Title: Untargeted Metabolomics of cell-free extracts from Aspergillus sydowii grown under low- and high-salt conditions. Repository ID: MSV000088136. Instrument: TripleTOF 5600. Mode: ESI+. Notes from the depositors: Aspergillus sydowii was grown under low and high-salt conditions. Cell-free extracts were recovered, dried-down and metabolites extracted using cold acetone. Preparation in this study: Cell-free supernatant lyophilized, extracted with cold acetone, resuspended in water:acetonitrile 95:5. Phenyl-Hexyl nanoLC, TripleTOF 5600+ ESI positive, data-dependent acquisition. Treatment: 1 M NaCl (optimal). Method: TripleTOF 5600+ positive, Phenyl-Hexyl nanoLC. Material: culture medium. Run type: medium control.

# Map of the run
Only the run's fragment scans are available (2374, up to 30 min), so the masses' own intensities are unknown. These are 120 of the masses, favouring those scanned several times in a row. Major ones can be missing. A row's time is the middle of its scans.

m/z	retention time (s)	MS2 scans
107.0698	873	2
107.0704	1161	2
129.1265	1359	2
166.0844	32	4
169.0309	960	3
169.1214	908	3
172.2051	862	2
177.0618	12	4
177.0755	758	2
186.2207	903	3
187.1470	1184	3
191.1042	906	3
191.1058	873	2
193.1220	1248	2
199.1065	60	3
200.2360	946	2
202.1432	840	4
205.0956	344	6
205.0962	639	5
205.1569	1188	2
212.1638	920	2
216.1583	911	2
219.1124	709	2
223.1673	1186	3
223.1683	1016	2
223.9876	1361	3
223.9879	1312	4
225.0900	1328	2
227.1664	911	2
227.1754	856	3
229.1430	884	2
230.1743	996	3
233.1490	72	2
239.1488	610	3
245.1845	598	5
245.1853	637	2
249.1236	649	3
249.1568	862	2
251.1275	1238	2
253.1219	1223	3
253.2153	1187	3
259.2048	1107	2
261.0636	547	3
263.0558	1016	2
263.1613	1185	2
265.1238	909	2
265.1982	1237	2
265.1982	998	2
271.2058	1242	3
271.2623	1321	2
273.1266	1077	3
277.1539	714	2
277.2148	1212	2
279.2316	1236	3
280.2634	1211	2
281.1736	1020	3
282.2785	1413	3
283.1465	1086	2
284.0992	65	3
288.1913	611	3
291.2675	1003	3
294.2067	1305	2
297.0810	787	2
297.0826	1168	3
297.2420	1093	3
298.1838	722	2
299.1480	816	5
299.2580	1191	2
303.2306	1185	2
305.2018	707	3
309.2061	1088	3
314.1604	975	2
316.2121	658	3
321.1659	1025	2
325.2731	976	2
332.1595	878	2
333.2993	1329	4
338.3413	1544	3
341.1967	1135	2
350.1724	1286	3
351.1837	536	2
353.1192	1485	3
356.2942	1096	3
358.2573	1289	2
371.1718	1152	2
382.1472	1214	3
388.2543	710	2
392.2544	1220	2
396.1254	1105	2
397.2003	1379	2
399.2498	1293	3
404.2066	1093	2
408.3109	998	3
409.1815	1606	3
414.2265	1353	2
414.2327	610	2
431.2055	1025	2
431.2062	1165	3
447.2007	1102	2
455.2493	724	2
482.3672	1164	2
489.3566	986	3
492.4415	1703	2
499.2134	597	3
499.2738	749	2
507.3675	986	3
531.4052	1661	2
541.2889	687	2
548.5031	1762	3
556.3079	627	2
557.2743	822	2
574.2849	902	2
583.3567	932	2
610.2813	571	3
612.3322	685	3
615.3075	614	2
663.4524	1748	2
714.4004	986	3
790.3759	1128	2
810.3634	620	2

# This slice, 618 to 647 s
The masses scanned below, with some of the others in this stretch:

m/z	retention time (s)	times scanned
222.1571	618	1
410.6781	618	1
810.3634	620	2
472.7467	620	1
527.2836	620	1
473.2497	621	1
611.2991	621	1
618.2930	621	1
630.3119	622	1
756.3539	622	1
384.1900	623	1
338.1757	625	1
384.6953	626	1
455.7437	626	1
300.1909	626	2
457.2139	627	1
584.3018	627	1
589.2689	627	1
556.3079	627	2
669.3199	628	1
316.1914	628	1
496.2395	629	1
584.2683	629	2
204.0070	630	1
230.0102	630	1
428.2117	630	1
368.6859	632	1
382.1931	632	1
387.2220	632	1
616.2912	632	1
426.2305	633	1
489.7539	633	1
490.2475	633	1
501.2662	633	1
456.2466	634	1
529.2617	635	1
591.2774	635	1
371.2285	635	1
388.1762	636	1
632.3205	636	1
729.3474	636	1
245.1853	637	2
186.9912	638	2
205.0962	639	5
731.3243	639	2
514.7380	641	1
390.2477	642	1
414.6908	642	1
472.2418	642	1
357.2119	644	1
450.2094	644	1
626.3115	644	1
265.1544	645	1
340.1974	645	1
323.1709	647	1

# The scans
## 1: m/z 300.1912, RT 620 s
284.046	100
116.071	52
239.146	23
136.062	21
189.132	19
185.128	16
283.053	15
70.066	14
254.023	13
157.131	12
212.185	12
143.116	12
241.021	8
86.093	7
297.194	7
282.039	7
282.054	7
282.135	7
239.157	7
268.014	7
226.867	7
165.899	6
Small ions: 116.071 C5H10NO2+, 70.066 C4H8N+. Formula: undetermined. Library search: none.

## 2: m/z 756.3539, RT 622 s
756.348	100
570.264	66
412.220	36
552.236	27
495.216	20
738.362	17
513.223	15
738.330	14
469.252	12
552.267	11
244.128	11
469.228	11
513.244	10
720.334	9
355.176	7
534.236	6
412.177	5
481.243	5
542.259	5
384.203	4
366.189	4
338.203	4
Mass differences fit 2 H2O to 720.334. Formula: undetermined. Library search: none.

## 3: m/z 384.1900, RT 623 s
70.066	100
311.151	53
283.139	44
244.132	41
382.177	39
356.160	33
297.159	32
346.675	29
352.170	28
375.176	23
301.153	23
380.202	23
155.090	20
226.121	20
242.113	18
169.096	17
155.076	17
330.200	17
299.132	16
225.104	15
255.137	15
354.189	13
Mass differences fit C2H4 to 356.160. Small ions: 70.066 C4H8N+. Formula: undetermined. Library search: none.

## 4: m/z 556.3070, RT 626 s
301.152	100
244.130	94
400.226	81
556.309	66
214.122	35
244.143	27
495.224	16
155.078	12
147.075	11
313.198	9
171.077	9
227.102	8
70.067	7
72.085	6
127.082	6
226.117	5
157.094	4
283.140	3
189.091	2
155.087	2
Likely formula C24H41N7O8 ([M+H]+, ion C24H42N7O8+).
Annotated peaks: 171.077 C7H11N2O3+ | 214.122 C14H16NO+ | 400.226 C22H30N3O4+ | 556.309 C24H42N7O8+ precursor

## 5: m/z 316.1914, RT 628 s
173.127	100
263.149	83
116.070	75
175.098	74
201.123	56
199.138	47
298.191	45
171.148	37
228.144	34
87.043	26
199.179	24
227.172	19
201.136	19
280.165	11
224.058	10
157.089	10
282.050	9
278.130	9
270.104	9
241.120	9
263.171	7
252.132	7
Small ions: 116.070 C5H10NO2+, 87.043 C4H7O2+. Formula: undetermined. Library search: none.

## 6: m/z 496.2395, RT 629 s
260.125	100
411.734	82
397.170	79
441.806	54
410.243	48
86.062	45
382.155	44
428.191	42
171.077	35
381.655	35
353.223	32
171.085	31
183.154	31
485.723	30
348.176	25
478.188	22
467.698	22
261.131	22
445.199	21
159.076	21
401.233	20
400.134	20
Mass differences fit C3H2O3 to 410.243. Small ions: 86.062 C4H8NO+. Formula: undetermined. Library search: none.

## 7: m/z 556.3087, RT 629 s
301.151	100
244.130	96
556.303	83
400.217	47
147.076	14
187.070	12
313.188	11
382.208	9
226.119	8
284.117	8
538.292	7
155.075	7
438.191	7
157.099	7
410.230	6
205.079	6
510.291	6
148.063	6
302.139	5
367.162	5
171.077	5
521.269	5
Likely formula C24H41N7O8 ([M+H]+, ion C24H42N7O8+). This scan alone may not settle the call.
Annotated peaks: 147.076 C5H11N2O3+ | 148.063 C6H6N5+ | 157.099 C7H13N2O2+ | 171.077 C7H11N2O3+ | 187.070 C7H11N2O4+ | 205.079 C14H9N2+ | 226.119 C10H16N3O3+ | 301.151 C12H21N4O5+ | 438.191 C20H28N3O8+ (loss of C4H14N4) | 521.269 C24H37N6O7+ (loss of H2O + NH3) | 538.292 C24H40N7O7+ (loss of H2O) | 556.303 C24H42N7O8+ precursor

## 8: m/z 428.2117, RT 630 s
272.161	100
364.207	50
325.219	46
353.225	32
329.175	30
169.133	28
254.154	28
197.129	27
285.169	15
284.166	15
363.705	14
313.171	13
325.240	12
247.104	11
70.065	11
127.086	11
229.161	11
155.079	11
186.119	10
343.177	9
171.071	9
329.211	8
Small ions: 70.065 C4H8N+. Formula: undetermined. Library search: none.

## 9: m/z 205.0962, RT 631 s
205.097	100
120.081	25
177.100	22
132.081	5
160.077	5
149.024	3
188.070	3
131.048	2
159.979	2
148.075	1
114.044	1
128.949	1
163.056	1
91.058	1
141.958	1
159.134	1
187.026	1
Tentatively O=C1CNC(=O)C(Cc2ccccc2)N1 or a related isomer (C11H12N2O2, [M+H]+). Likely class: Carboxylic acids and derivatives.
Annotated peaks: 120.081 C8H10N+ (loss of C3H3NO2) | 131.048 C9H7O+ (loss of C2H6N2O) | 132.081 C9H10N+ (loss of C2H3NO2) | 148.075 C9H10NO+ (loss of C2H3NO) | 160.077 C10H10NO+ (loss of CH3NO) | 188.070 C11H10NO2+ (loss of NH3) | 205.097 C11H13N2O2+ precursor

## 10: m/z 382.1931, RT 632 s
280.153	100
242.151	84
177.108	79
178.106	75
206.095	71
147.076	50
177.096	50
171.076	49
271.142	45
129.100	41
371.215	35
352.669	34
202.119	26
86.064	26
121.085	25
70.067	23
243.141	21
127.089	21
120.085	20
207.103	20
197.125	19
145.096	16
Small ions: 121.085 C5H13O3+, 70.067 C4H8N+. Formula: undetermined. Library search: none.

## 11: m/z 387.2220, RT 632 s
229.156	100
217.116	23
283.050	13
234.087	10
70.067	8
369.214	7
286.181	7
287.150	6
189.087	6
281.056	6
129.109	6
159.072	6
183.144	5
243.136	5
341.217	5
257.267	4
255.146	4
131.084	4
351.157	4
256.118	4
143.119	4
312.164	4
Ion formula probably C17H31N4O6+.
Annotated peaks: 70.067 C4H8N+ | 189.087 C7H13N2O4+ (loss of C10H18N2O2) | 217.116 C9H17N2O4+ (loss of C8H14N2O2) | 229.156 C11H21N2O3+ (loss of C6H10N2O3) | 255.146 C11H19N4O3+ (loss of C6H12O3) | 256.118 C12H18NO5+ (loss of C5H13N3O) | 341.217 C16H29N4O4+ (loss of CH2O2) | 369.214 C17H29N4O5+ (loss of H2O)

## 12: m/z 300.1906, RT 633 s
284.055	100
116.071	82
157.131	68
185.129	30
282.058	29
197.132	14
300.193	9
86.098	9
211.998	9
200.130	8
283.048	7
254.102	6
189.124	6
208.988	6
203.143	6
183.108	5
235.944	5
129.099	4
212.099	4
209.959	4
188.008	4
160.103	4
Small ions: 116.071 C5H10NO2+, 86.098 C5H12N+. Formula: undetermined. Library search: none.

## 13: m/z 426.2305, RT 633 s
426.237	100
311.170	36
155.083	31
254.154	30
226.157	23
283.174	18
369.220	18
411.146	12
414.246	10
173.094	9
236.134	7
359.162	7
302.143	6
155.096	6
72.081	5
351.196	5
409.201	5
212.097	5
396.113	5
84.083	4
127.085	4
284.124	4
Mass differences fit C2H5NO2 to 351.196. Small ions: 72.081 C4H10N+. Formula: undetermined. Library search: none.

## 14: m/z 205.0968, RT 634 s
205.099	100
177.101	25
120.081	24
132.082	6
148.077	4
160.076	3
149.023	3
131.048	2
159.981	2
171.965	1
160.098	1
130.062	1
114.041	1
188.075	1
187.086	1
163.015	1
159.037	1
Tentatively O=C1CNC(=O)C(Cc2ccccc2)N1 or a related isomer (C11H12N2O2, [M+H]+). Likely class: Carboxylic acids and derivatives.
Annotated peaks: 120.081 C8H10N+ (loss of C3H3NO2) | 131.048 C9H7O+ (loss of C2H6N2O) | 132.082 C9H10N+ (loss of C2H3NO2) | 148.077 C9H10NO+ (loss of C2H3NO) | 160.076 C10H10NO+ (loss of CH3NO) | 177.101 C10H13N2O+ (loss of CO) | 205.099 C11H13N2O2+ precursor

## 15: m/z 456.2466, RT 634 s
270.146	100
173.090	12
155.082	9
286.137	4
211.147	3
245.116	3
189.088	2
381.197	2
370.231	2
Formula candidates: C25H34N3O5+, score 0.14. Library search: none.

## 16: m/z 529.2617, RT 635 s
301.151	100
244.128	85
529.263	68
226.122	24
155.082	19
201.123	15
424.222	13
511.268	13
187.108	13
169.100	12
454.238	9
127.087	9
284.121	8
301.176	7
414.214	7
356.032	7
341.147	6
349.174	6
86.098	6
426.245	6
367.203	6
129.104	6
Likely formula C22H36N6O9 ([M+H]+, ion C22H37N6O9+). Likely class: Polypeptides.
Annotated peaks: 86.098 C5H12N+ | 127.087 C6H11N2O+ | 129.104 C6H13N2O+ | 155.082 C7H11N2O2+ | 169.100 C13H13+ | 187.108 C8H15N2O3+ | 201.123 C9H17N2O3+ | 226.122 C15H16NO+ | 424.222 C19H30N5O6+ (loss of C3H7NO3) | 529.263 C22H37N6O9+ precursor

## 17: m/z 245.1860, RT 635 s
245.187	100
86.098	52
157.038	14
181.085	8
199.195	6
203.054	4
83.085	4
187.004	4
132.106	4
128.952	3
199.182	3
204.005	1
Likely formula C12H24N2O3 ([M+H]+, ion C12H25N2O3+). Likely class: Carboxylic acids and derivatives.
Annotated peaks: 83.085 C6H11+ (loss of C6H14N2O3) | 86.098 C5H12N+ (loss of C7H13NO3) | 199.182 C11H23N2O+ (loss of CH2O2) | 245.187 C12H25N2O3+ precursor
Candidates for C12H24N2O3 [M+H]+, with the chance of each: Leucylleucine, CC(C)CC(N)C(=O)NC(CC(C)C)C(=O)O (25%) | H-Leu-Ile-OH, CCC(C)C(NC(=O)C(N)CC(C)C)C(=O)O (10%) | H-Ile-Leu-OH, CCC(C)C(N)C(=O)NC(CC(C)C)C(=O)O (5%) | 2-(2-aminohexanoylamino)-4-methylpentanoic acid, CCCCC(N)C(=O)NC(CC(C)C)C(=O)O (4%) | not listed (56%)

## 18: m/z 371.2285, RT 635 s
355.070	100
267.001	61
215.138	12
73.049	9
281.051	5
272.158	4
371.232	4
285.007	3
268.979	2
Likely siloxane background ion.

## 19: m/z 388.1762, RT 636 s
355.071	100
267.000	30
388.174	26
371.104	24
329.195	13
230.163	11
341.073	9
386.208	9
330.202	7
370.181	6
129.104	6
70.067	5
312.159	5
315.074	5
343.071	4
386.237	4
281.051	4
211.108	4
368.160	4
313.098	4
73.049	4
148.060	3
Small ions: 129.104 C6H13N2O+, 70.067 C4H8N+. Formula: undetermined. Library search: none.

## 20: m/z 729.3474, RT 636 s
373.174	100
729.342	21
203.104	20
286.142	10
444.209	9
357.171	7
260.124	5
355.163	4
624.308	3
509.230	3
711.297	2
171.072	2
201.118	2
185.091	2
Likely formula C30H48N8O13 ([M+H]+, ion C30H49N8O13+). Likely class: Polypeptides.

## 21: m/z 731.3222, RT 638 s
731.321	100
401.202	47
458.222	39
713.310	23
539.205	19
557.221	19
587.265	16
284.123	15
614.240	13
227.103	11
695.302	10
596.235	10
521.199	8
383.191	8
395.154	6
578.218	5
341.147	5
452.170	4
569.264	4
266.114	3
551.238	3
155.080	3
Mass differences fit H2O to 713.310, 2 H2O to 695.302. Formula candidates: C33H51N2O16+, score 0.31. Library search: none.

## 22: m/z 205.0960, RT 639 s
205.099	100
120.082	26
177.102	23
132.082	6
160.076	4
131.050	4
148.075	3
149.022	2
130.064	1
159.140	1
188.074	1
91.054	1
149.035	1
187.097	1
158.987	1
Tentatively O=C1CNC(=O)C(Cc2ccccc2)N1 or a related isomer (C11H12N2O2, [M+H]+). Likely class: Carboxylic acids and derivatives.
Annotated peaks: 120.082 C8H10N+ (loss of C3H3NO2) | 130.064 C9H8N+ (loss of C2H5NO2) | 131.050 C9H7O+ (loss of C2H6N2O) | 132.082 C9H10N+ (loss of C2H3NO2) | 148.075 C9H10NO+ (loss of C2H3NO) | 160.076 C10H10NO+ (loss of CH3NO) | 177.102 C10H13N2O+ (loss of CO) | 205.099 C11H13N2O2+ precursor

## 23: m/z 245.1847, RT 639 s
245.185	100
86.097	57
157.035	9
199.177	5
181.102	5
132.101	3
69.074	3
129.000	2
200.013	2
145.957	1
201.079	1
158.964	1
Likely formula C12H24N2O3 ([M+H]+, ion C12H25N2O3+). Likely class: Carboxylic acids and derivatives. This scan alone may not settle the call.
Annotated peaks: 86.097 C5H12N+ (loss of C7H13NO3) | 132.101 C6H14NO2+ (loss of C6H11NO) | 245.185 C12H25N2O3+ precursor
Candidates for C12H24N2O3 [M+H]+, with the chance of each: Leucylleucine, CC(C)CC(N)C(=O)NC(CC(C)C)C(=O)O (13%) | H-Leu-Ile-OH, CCC(C)C(NC(=O)C(N)CC(C)C)C(=O)O (4%) | not listed (83%)

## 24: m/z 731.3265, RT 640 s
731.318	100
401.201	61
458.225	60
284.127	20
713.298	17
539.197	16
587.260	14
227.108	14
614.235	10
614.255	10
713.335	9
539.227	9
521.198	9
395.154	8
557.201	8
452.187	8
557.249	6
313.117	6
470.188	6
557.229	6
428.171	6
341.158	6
Formula candidates: C39H47N4O10+, score 0.13. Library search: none.

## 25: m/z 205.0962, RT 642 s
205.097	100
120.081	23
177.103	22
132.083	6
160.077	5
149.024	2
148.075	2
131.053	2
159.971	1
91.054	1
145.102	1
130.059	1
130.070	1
Tentatively O=C1CNC(=O)C(Cc2ccccc2)N1 or a related isomer (C11H12N2O2, [M+H]+). Likely class: Carboxylic acids and derivatives.
Annotated peaks: 120.081 C8H10N+ (loss of C3H3NO2) | 148.075 C9H10NO+ (loss of C2H3NO) | 160.077 C10H10NO+ (loss of CH3NO) | 177.103 C10H13N2O+ (loss of CO) | 205.097 C11H13N2O2+ precursor

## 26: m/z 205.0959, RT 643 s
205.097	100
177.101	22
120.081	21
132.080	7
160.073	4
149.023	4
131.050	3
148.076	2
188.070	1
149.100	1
Likely formula C11H12N2O2 ([M+H]+, ion C11H13N2O2+).
Annotated peaks: 120.081 C8H10N+ (loss of C3H3NO2) | 131.050 C9H7O+ (loss of C2H6N2O) | 132.080 C9H10N+ (loss of C2H3NO2) | 148.076 C9H10NO+ (loss of C2H3NO) | 177.101 C10H13N2O+ (loss of CO) | 205.097 C11H13N2O2+ precursor
Candidates for C11H12N2O2 [M+H]+, with the chance of each: O=C1CNC(=O)C(Cc2ccccc2)N1 (8%) | 3-methyl-3-phenylpiperazine-2,6-dione, CC1(c2ccccc2)NCC(=O)NC1=O (4%) | not listed (88%)

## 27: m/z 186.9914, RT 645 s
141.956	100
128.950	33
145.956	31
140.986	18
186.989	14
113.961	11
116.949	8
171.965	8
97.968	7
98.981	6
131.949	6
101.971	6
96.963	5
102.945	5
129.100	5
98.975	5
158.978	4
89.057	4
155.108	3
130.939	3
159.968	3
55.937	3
Likely inorganic or metal-containing ion.

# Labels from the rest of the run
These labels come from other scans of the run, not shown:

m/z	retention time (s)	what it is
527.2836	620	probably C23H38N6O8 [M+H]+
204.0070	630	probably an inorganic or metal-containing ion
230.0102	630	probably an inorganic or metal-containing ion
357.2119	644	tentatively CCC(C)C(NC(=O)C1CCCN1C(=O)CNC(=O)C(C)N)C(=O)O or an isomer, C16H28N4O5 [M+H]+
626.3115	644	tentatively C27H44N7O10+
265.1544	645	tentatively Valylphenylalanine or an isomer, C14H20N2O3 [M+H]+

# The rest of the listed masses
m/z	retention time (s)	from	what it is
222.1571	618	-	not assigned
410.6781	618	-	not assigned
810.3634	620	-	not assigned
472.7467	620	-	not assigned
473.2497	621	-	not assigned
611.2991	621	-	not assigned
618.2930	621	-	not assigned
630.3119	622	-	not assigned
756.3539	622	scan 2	not assigned
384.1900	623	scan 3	not assigned
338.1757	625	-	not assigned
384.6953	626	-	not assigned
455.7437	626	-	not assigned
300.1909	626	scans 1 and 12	not assigned
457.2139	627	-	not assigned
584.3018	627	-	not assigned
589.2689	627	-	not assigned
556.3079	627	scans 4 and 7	probably C24H41N7O8 [M+H]+
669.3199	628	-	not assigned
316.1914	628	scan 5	not assigned
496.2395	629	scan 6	not assigned
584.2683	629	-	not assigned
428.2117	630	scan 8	not assigned
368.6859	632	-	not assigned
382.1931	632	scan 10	not assigned
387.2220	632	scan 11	tentatively C17H31N4O6+
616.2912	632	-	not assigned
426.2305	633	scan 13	not assigned
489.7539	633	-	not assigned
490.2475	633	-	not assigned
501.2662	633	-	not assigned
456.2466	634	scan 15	not assigned
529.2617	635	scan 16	probably C22H36N6O9 [M+H]+
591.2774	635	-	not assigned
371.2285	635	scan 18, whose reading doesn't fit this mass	not assigned
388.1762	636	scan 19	not assigned
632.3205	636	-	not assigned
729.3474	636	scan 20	probably C30H48N8O13 [M+H]+
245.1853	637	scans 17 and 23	probably C12H24N2O3 [M+H]+
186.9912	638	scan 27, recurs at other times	probably an inorganic or metal-containing ion (perhaps background, or a peak's tail)
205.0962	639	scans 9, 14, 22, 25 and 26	tentatively O=C1CNC(=O)C(Cc2ccccc2)N1 or an isomer, C11H12N2O2 [M+H]+
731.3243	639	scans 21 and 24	not assigned
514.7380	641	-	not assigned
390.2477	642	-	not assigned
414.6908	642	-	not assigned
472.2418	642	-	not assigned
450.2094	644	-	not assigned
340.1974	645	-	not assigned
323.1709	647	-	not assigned